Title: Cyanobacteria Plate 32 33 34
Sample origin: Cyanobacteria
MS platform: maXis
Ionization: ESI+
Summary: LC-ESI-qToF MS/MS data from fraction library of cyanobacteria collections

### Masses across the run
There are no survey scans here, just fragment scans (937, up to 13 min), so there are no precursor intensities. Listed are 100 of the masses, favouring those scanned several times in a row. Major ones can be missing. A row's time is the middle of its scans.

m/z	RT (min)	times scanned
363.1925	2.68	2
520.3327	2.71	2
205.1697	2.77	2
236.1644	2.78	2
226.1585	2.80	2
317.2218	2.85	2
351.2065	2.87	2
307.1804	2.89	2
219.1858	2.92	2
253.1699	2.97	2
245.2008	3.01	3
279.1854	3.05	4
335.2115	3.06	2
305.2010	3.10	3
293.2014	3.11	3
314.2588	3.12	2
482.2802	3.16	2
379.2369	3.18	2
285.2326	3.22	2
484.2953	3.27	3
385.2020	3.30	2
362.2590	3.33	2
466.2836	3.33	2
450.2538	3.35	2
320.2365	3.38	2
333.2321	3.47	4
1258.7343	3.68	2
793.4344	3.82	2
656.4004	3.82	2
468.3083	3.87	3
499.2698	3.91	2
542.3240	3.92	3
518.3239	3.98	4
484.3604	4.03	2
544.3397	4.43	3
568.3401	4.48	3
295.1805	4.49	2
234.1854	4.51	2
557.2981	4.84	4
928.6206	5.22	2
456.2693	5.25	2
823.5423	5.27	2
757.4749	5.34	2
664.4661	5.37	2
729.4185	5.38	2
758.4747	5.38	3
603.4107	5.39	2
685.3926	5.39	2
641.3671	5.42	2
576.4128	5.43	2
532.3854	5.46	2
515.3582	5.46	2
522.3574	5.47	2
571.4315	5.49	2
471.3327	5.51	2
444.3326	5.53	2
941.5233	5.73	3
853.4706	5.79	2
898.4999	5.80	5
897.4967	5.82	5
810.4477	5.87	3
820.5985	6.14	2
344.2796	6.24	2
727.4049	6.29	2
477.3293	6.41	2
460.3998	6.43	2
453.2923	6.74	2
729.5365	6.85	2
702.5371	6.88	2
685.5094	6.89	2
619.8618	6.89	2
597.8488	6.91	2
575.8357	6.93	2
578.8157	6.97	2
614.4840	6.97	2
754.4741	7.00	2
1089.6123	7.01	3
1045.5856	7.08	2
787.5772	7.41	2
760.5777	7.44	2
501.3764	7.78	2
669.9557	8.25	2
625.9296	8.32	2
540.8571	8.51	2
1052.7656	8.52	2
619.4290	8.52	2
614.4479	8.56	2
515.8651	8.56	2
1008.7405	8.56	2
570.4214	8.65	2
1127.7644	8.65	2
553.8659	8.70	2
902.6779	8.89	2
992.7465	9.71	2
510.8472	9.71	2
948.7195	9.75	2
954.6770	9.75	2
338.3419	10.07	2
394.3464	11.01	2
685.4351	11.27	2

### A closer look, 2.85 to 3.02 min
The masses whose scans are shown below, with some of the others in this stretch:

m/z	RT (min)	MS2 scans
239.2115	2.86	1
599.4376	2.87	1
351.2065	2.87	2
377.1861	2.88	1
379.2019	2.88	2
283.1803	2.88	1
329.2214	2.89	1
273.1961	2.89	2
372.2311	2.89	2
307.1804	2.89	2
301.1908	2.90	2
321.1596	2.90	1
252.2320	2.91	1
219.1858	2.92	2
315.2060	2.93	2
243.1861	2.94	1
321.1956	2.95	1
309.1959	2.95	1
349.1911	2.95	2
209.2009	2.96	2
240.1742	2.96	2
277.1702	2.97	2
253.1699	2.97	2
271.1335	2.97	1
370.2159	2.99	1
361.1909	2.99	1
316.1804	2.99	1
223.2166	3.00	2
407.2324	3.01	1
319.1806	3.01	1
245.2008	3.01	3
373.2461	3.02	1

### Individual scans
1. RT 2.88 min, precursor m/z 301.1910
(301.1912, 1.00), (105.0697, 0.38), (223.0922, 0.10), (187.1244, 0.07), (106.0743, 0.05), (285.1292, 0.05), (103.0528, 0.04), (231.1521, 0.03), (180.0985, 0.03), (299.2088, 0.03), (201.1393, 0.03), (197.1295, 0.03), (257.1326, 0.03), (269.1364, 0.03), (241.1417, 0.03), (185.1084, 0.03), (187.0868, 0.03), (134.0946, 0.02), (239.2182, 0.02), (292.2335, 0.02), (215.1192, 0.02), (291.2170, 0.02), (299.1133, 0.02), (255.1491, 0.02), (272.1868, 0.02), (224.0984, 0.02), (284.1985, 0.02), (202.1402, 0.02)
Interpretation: Likely formula C18H24N2O2 ([M+H]+, ion C18H25N2O2+).
Annotated peaks:
- 105.0697 = C8H9+
- 185.1084 = C12H13N2+
- 187.0868 = C11H11N2O+
- 197.1295 = C10H17N2O2+
- 201.1393 = C13H17N2+
- 215.1192 = C13H15N2O+ loss of C5H10O
- 255.1491 = C16H19N2O+ loss of C2H6O
- 301.1912 = C18H25N2O2+ precursor

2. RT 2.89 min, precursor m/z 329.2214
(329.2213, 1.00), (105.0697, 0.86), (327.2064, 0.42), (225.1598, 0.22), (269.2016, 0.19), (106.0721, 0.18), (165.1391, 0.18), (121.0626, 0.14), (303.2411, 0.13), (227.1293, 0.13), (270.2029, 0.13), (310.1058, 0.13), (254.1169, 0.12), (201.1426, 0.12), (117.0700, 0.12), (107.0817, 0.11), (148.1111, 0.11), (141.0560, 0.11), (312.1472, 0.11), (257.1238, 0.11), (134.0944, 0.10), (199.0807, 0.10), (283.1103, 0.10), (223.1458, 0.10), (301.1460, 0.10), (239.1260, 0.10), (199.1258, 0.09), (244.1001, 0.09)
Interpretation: Tentative formulas, best first: C20H29N2O2+ 0.12. Low-mass fragments fit 165.1391 C10H17N2+, 117.0700 C9H9+, 105.0697 C8H9+.

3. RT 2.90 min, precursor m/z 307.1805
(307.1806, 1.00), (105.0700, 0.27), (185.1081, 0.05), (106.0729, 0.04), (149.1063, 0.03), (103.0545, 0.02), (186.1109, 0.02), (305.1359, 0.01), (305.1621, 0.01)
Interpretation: Best ion formula, uncertain: C20H23N2O+.
Annotated peaks:
- 103.0545 = C8H7+
- 105.0700 = C8H9+
- 149.1063 = C9H13N2+
- 185.1081 = C12H13N2+
- 307.1806 = C20H23N2O+ precursor

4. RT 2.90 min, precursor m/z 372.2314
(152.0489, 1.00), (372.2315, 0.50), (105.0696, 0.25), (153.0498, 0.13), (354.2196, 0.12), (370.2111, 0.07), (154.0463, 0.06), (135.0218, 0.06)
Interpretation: Tentative formulas, best first: C18H34N3O3S+ 0.30. Neutral losses: H2O to 354.2196. Low-mass fragments fit 105.0696 C8H9+.

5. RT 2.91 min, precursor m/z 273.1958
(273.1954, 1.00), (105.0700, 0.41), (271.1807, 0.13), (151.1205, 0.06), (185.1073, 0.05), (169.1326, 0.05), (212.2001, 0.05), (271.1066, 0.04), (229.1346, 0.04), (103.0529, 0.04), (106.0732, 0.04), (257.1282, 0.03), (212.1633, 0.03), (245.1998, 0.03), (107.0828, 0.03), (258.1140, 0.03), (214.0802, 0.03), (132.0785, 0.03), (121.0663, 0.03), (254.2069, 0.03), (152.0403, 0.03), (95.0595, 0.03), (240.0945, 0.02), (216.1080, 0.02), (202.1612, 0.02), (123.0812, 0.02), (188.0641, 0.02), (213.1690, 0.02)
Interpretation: Likely formula C17H24N2O ([M+H]+, ion C17H25N2O+).
Annotated peaks:
- 95.0595 = C5H7N2+
- 105.0700 = C8H9+
- 123.0812 = C8H11O+
- 169.1326 = C9H17N2O+
- 185.1073 = C12H13N2+ loss of C5H12O
- 229.1346 = C14H17N2O+ loss of C3H8
- 245.1998 = C16H25N2+ loss of CO
- 273.1954 = C17H25N2O+ precursor

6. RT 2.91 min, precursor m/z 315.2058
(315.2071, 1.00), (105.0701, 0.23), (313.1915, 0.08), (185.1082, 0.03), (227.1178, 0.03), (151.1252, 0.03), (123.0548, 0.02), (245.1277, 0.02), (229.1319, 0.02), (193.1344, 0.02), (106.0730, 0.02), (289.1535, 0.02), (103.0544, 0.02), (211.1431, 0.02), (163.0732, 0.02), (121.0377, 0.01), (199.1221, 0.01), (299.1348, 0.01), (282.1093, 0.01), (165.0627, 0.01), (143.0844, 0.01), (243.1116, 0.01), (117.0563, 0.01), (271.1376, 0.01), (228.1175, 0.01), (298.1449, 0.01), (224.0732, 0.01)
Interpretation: Likely formula C19H26N2O2 ([M+H]+, ion C19H27N2O2+). This scan alone may not settle the call.
Annotated peaks:
- 103.0544 = C8H7+
- 105.0701 = C8H9+
- 123.0548 = C6H7N2O+
- 143.0844 = C11H11+
- 185.1082 = C12H13N2+
- 193.1344 = C11H17N2O+
- 199.1221 = C13H15N2+
- 211.1431 = C11H19N2O2+
- 227.1178 = C14H15N2O+ loss of C5H12O
- 229.1319 = C14H17N2O+ loss of C5H10O
- 243.1116 = C14H15N2O2+ loss of C5H12
- 245.1277 = C14H17N2O2+ loss of C5H10
- 315.2071 = C19H27N2O2+ precursor

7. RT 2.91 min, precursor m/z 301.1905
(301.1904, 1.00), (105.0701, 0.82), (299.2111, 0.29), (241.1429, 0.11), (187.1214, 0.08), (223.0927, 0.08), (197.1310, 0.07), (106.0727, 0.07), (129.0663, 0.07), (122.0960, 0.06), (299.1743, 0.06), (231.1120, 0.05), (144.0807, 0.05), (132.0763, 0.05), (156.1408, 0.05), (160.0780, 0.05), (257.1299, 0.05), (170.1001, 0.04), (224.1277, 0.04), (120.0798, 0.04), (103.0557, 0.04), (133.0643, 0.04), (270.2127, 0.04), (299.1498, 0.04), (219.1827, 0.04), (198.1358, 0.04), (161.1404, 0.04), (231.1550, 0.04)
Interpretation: Likely formula C18H24N2O2 ([M+H]+, ion C18H25N2O2+). This scan alone may not settle the call.
Annotated peaks:
- 105.0701 = C8H9+
- 120.0798 = C8H10N+
- 122.0960 = C8H12N+
- 129.0663 = C5H9N2O2+
- 133.0643 = C9H9O+
- 144.0807 = C10H10N+
- 197.1310 = C15H17+
- 231.1120 = C13H15N2O2+ loss of C5H10
- 257.1299 = C15H17N2O2+ loss of C3H8
- 301.1904 = C18H25N2O2+ precursor

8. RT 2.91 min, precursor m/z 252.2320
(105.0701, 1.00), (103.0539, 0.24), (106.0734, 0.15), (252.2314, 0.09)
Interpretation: Best ion formula, uncertain: C16H30NO+.
Annotated peaks:
- 103.0539 = C8H7+
- 105.0701 = C8H9+
- 252.2314 = C16H30NO+ precursor

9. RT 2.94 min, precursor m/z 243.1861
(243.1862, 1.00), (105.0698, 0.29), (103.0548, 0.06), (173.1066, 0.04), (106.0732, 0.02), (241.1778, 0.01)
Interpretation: Likely formula C16H23N2 ([M]+, ion C16H23N2+).
Ranked candidates for C16H23N2 [M]+:
- 16% CCCCCn1cc[n+](CCc2ccccc2)c1 (in silico)
- 84% not listed
Annotated peaks:
- 103.0548 = C8H7+
- 105.0698 = C8H9+
- 173.1066 = C11H13N2+ loss of C5H10
- 243.1862 = C16H23N2+ precursor

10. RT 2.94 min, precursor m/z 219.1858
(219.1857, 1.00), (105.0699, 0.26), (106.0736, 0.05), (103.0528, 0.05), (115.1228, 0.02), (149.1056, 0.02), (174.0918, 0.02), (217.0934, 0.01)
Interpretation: Best ion formula, uncertain: C14H23N2+. This spectrum alone may not be enough to confirm it.
Annotated peaks:
- 105.0699 = C8H9+
- 115.1228 = C6H15N2+
- 219.1857 = C14H23N2+ precursor

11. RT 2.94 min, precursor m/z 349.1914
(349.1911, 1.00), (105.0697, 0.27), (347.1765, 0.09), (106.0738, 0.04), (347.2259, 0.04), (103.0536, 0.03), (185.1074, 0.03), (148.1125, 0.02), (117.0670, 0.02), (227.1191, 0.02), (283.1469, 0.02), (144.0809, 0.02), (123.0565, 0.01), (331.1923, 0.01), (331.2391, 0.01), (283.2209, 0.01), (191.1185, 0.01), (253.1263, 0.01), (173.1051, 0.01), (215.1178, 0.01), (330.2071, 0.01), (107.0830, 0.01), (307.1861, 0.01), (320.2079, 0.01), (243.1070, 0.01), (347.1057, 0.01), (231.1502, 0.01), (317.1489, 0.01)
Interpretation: Likely formula C22H24N2O2 ([M+H]+, ion C22H25N2O2+).
Annotated peaks:
- 103.0536 = C8H7+
- 105.0697 = C8H9+
- 144.0809 = C10H10N+
- 148.1125 = C10H14N+
- 185.1074 = C12H13N2+
- 191.1185 = C11H15N2O+
- 215.1178 = C13H15N2O+
- 227.1191 = C14H15N2O+
- 231.1502 = C14H19N2O+
- 349.1911 = C22H25N2O2+ precursor

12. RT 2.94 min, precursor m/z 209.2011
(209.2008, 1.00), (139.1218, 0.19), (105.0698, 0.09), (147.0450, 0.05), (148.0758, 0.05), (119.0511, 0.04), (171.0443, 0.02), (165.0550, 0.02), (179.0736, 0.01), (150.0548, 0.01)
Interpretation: Ion formula C13H25N2+; adduct and structure open. Class: Azoles.
Annotated peaks:
- 105.0698 = C8H9+
- 139.1218 = C8H15N2+ loss of C5H10
- 209.2008 = C13H25N2+ precursor

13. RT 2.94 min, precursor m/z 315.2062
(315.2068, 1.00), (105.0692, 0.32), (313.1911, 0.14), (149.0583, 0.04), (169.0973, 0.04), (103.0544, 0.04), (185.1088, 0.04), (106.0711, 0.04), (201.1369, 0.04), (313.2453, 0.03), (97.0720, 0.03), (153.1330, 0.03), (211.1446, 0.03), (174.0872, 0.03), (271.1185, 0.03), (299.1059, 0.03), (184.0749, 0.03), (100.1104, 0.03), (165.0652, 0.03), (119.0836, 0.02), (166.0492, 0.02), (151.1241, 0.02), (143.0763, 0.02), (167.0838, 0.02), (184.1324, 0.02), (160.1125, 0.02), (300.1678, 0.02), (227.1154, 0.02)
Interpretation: Likely formula C19H26N2O2 ([M+H]+, ion C19H27N2O2+). This scan alone may not settle the call.
Annotated peaks:
- 103.0544 = C8H7+
- 105.0692 = C8H9+
- 160.1125 = C11H14N+
- 165.0652 = C8H9N2O2+
- 169.0973 = C8H13N2O2+
- 184.0749 = C12H10NO+
- 184.1324 = C10H18NO2+
- 211.1446 = C11H19N2O2+
- 315.2068 = C19H27N2O2+ precursor

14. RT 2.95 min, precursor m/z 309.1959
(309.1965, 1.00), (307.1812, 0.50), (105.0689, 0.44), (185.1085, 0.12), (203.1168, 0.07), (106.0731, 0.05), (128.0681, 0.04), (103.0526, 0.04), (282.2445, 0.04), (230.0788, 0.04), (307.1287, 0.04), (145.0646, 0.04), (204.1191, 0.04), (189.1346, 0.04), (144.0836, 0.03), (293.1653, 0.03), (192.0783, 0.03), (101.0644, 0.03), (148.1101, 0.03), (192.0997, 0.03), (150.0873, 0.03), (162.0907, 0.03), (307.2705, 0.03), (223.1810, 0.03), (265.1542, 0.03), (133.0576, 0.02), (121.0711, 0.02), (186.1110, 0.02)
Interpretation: Best ion formula, uncertain: C20H25N2O+.

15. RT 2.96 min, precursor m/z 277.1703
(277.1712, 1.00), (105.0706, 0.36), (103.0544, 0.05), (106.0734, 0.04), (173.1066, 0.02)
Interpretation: Ion formula C19H21N2+; adduct and structure open.
Annotated peaks:
- 103.0544 = C8H7+
- 105.0706 = C8H9+
- 173.1066 = C11H13N2+

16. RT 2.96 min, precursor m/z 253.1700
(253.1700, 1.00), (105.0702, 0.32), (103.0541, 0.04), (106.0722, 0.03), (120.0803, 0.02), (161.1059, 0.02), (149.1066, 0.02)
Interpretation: Likely formula C17H20N2 ([M+H]+, ion C17H21N2+).
Annotated peaks:
- 103.0541 = C8H7+
- 105.0702 = C8H9+
- 120.0803 = C8H10N+
- 149.1066 = C9H13N2+
- 253.1700 = C17H21N2+ precursor

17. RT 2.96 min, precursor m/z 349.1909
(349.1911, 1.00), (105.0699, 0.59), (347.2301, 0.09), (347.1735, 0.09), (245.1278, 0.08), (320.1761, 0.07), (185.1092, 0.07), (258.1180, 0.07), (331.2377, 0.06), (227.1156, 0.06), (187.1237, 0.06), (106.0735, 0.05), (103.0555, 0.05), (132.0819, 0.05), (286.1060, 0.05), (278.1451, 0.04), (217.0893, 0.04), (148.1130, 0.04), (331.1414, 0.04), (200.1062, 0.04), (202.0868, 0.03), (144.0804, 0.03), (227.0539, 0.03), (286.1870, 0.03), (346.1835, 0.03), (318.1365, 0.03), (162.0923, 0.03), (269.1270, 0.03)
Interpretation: Likely formula C22H24N2O2 ([M+H]+, ion C22H25N2O2+).
Annotated peaks:
- 105.0699 = C8H9+
- 144.0804 = C10H10N+
- 148.1130 = C10H14N+
- 162.0923 = C10H12NO+
- 187.1237 = C12H15N2+
- 200.1062 = C13H14NO+
- 202.0868 = C12H12NO2+
- 245.1278 = C14H17N2O2+
- 269.1270 = C16H17N2O2+ loss of C6H8
- 349.1911 = C22H25N2O2+ precursor

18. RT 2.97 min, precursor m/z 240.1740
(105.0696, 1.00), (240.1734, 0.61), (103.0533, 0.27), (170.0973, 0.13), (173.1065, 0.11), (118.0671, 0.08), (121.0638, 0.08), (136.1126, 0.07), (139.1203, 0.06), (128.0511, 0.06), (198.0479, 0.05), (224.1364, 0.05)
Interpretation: Likely formula C17H21N ([M+H]+, ion C17H22N+).
Ranked candidates for C17H21N [M+H]+:
- 20% Demelverine, CN(CCc1ccccc1)CCc1ccccc1
- 80% not listed
Annotated peaks:
- 103.0533 = C8H7+
- 105.0696 = C8H9+
- 136.1126 = C9H14N+
- 170.0973 = C12H12N+ loss of C5H10
- 240.1734 = C17H22N+ precursor

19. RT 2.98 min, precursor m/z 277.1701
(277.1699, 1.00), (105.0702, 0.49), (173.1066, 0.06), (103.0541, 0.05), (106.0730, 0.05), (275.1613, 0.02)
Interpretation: Best ion formula, uncertain: C19H21N2+. This scan alone may not settle the call.
Annotated peaks:
- 103.0541 = C8H7+
- 105.0702 = C8H9+
- 173.1066 = C11H13N2+
- 277.1699 = C19H21N2+ precursor

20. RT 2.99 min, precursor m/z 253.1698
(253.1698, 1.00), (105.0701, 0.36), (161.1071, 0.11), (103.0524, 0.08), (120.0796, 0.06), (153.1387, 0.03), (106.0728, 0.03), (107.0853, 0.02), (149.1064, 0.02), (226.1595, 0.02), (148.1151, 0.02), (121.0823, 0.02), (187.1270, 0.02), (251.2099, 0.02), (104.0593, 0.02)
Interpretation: Likely formula C17H20N2 ([M+H]+, ion C17H21N2+).
Annotated peaks:
- 105.0701 = C8H9+
- 107.0853 = C8H11+
- 120.0796 = C8H10N+
- 149.1064 = C9H13N2+
- 153.1387 = C9H17N2+
- 161.1071 = C10H13N2+ loss of C7H8
- 226.1595 = C16H20N+ loss of HCN
- 253.1698 = C17H21N2+ precursor

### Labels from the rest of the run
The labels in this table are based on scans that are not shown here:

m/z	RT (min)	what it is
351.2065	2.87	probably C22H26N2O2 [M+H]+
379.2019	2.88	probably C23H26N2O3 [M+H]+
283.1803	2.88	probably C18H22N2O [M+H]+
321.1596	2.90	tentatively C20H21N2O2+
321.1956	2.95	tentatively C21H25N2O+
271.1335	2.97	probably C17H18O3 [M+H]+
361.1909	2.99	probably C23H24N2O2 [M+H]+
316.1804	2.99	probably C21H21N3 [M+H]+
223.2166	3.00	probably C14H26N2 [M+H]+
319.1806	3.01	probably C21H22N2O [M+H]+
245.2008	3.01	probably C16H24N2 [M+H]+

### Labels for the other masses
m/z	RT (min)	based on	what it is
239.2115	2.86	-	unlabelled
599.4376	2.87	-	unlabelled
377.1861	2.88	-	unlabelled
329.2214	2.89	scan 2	unlabelled
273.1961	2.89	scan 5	probably C17H24N2O [M+H]+
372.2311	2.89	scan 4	unlabelled
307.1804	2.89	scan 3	tentatively C20H23N2O+
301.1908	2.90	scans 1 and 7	probably C18H24N2O2 [M+H]+
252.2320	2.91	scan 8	tentatively C16H30NO+
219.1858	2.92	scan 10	tentatively C14H23N2+
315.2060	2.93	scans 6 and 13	probably C19H26N2O2 [M+H]+
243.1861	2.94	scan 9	probably C16H23N2 [M]+
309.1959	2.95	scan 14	tentatively C20H25N2O+
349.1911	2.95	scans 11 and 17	probably C22H24N2O2 [M+H]+
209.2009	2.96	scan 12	C13H25N2+
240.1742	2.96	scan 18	probably C17H21N [M+H]+
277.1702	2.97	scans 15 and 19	C19H21N2+
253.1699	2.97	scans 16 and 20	probably C17H20N2 [M+H]+
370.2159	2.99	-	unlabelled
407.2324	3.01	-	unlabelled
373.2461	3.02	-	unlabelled